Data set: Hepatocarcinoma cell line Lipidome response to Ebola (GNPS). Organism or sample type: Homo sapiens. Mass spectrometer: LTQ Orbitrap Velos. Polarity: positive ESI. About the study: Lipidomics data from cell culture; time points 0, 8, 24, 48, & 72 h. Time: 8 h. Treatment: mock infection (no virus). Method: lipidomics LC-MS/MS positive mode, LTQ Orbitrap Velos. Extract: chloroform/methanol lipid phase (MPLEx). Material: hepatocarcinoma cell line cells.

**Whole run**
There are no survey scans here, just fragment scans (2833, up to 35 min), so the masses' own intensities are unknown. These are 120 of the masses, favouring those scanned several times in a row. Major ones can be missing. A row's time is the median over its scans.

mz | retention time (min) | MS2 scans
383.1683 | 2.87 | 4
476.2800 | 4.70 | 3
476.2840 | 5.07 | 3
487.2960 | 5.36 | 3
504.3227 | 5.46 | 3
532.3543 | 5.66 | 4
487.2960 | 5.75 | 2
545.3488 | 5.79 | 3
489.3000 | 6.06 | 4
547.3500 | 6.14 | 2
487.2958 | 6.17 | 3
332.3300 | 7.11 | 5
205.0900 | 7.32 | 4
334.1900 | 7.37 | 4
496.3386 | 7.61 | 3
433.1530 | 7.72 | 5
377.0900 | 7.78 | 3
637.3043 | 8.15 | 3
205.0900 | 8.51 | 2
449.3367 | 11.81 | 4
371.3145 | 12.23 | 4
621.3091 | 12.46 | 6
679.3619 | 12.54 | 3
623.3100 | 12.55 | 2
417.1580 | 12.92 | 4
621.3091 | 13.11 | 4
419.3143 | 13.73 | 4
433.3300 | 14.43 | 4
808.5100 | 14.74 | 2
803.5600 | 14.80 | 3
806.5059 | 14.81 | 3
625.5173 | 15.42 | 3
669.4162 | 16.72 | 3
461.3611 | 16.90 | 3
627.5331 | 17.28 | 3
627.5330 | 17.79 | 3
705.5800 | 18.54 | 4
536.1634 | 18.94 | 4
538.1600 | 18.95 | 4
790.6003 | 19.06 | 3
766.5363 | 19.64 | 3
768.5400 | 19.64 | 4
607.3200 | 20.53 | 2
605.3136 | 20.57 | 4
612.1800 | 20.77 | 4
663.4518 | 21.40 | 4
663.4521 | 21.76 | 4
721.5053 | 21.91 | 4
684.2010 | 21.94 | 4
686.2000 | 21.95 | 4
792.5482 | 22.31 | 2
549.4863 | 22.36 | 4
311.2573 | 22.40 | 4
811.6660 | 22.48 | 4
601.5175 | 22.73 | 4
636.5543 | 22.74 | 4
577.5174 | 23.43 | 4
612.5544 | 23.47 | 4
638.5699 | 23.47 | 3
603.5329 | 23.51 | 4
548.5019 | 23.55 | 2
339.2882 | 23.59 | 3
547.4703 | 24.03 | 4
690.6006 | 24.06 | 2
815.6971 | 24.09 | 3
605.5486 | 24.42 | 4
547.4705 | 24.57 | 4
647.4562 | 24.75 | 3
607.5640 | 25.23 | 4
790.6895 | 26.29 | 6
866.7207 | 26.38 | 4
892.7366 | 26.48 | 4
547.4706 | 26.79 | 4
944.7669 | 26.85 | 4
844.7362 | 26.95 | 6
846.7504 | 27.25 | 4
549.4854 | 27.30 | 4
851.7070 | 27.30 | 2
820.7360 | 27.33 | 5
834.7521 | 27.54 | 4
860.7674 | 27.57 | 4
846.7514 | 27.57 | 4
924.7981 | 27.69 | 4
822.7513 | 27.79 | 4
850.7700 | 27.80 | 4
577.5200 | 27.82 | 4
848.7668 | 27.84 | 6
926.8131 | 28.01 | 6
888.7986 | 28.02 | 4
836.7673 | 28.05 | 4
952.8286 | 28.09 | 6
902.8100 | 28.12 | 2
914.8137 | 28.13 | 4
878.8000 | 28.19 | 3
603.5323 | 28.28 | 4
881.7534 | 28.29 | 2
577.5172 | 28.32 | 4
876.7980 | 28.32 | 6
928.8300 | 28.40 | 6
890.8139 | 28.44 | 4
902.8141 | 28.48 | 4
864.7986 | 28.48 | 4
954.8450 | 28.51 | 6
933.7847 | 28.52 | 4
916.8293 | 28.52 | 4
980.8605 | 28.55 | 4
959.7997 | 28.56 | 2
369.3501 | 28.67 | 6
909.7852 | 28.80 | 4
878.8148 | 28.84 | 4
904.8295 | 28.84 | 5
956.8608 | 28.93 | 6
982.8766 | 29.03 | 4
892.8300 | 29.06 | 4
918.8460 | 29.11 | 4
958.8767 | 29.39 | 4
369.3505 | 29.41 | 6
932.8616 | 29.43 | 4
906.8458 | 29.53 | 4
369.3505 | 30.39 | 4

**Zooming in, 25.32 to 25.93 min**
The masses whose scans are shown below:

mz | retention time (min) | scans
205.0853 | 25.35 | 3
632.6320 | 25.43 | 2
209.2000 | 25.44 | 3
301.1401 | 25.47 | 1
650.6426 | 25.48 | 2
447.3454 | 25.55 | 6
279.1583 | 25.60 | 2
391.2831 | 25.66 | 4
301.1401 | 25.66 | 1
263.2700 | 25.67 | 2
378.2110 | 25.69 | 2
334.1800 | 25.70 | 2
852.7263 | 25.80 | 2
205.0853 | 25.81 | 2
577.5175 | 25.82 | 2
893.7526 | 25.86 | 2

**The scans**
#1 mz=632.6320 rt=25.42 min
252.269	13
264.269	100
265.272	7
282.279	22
The ion is C42H82NO2+. Estimated probability 1.00.
Annotated peaks:
  282.279 = C18H36NO+
  264.269 = C18H34N+
  252.269 = C17H34N+

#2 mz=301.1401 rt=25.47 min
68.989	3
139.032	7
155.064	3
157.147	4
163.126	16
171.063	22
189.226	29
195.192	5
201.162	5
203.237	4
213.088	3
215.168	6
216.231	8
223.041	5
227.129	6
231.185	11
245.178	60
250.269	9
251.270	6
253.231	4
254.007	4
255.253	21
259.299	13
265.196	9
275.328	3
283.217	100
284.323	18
The ion is C16H22NaO4+. This ion alone may not settle the call.

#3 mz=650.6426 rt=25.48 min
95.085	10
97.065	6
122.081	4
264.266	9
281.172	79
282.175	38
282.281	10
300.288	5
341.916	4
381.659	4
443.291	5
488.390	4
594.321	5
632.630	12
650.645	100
Tentative composition C42H84NO3+.

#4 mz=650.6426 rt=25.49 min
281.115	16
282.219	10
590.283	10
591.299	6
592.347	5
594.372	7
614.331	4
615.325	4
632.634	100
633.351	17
Likely formula C42H83NO3 ([M+H]+, ion C42H84NO3+). Estimated probability 0.80.
Annotated peaks:
  632.634 = C42H82NO2+ loss of H2O

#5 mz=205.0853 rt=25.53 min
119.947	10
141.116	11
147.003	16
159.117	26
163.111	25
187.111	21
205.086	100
Tentative composition C12H13O3+. This scan alone may not settle the call.

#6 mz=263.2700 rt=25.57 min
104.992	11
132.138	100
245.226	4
Tentative composition C14H35N2O2+. Estimated probability 0.74.
Annotated peaks:
  132.138 = C7H18NO+

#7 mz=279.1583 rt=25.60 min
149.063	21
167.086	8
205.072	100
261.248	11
The ion is C16H23O4+. This scan alone may not settle the call. Some main peaks are unassigned, so the spectrum may be mixed.

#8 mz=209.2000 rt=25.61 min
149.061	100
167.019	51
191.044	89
Tentative composition C13H25N2+. This scan alone may not settle the call. Some main peaks are unassigned, so the spectrum may be mixed.

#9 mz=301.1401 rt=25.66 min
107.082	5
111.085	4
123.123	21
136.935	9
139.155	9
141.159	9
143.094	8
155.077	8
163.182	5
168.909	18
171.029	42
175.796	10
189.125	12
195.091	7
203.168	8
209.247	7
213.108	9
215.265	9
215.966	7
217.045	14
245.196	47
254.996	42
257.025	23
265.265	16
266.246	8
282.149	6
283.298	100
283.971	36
Tentative composition C16H22NaO4+. This scan alone may not settle the call.

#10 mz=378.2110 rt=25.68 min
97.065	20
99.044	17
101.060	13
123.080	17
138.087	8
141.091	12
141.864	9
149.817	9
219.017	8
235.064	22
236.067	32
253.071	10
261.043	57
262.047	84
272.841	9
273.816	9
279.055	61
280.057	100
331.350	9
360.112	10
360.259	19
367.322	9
Tentative composition C17H32NO8+. The call may need more than this one scan.

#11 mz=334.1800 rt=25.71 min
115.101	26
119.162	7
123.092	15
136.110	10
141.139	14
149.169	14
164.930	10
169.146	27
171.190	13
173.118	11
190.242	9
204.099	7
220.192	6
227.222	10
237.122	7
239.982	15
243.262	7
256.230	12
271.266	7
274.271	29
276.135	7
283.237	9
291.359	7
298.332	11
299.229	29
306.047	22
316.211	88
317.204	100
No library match. No formula scored well. Low-mass fragments fit 173.118 C9H17O3+, 123.092 C7H11N2+.

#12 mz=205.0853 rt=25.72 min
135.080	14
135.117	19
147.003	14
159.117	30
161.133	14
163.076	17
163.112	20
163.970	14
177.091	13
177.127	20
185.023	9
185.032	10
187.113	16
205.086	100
Tentative composition C12H13O3+. This scan alone may not settle the call.

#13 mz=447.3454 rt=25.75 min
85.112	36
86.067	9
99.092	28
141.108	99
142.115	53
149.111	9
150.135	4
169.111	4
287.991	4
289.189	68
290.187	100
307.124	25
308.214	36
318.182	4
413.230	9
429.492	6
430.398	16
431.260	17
Tentative composition C28H47O4+. This scan alone may not settle the call. Some main peaks are unassigned, so the spectrum may be mixed.

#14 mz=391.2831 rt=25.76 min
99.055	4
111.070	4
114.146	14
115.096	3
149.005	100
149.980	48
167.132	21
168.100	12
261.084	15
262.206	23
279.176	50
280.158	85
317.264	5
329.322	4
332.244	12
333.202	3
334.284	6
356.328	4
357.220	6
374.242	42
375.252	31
Tentative composition C24H39O4+. This scan alone may not settle the call. Some main peaks are unassigned, so the spectrum may be mixed.

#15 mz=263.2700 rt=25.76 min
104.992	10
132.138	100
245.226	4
Tentative composition C14H35N2O2+. Estimated probability 0.74.
Annotated peaks:
  132.138 = C7H18NO+

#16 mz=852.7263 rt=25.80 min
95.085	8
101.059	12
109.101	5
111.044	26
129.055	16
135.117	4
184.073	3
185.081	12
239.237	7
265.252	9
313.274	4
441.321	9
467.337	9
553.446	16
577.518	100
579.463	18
Tentative composition C51H98NO8+.
Annotated peaks:
  579.463 = C35H63O6+
  577.518 = C37H69O4+
  553.446 = C33H61O6+
  467.337 = C27H47O6+
  441.321 = C25H45O6+
  313.274 = C19H37O3+
  265.252 = C18H33O+
  239.237 = C16H31O+
  185.081 = C9H13O4+
  129.055 = C6H9O3+
  111.044 = C6H7O2+
  109.101 = C8H13+
  101.059 = C5H9O2+
  95.085 = C7H11+

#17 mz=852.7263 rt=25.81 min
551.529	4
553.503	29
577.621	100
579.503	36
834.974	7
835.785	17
The ion is C51H98NO8+. This scan alone may not settle the call.

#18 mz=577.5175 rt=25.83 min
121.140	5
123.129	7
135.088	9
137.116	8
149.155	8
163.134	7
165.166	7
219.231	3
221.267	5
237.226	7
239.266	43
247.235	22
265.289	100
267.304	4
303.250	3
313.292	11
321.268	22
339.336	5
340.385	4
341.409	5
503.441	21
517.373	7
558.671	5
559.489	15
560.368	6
Tentative composition C37H69O4+.

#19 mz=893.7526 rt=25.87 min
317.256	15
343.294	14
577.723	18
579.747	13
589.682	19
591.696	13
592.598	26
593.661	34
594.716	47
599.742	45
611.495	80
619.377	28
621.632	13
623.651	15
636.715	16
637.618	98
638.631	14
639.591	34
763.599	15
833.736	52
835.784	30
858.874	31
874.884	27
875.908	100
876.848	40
The ion is C53H101N2O8+. This ion alone may not settle the call.

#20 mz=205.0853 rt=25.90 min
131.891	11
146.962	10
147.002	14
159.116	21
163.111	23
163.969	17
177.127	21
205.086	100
Tentative composition C12H13O3+. This scan alone may not settle the call.

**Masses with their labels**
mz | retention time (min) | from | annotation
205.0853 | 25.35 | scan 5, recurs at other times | tentatively C12H13O3+ (perhaps background, or a peak's tail)
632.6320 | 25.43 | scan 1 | C42H82NO2+
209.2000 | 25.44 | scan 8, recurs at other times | tentatively C13H25N2+ (the spectrum may be mixed) (perhaps background, or a peak's tail)
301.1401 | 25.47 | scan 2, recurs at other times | probably C16H22NaO4+ (perhaps background, or a peak's tail)
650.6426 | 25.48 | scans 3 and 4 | probably C42H83NO3 [M+H]+
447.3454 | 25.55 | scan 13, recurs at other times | tentatively C28H47O4+ (the spectrum may be mixed) (perhaps background, or a peak's tail)
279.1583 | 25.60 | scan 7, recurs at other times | probably C16H23O4+ (the spectrum may be mixed) (perhaps background, or a peak's tail)
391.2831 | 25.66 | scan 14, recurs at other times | tentatively C24H39O4+ (the spectrum may be mixed) (perhaps background, or a peak's tail)
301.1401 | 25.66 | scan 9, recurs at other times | tentatively C16H22NaO4+ (perhaps background, or a peak's tail)
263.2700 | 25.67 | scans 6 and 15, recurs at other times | tentatively C14H35N2O2+ (perhaps background, or a peak's tail)
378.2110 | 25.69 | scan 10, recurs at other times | tentatively C17H32NO8+ (perhaps background, or a peak's tail)
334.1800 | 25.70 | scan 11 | unlabelled
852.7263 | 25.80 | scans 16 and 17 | tentatively C51H98NO8+
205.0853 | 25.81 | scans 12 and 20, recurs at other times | tentatively C12H13O3+ (perhaps background, or a peak's tail)
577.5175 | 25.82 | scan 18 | tentatively C37H69O4+
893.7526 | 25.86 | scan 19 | probably C53H101N2O8+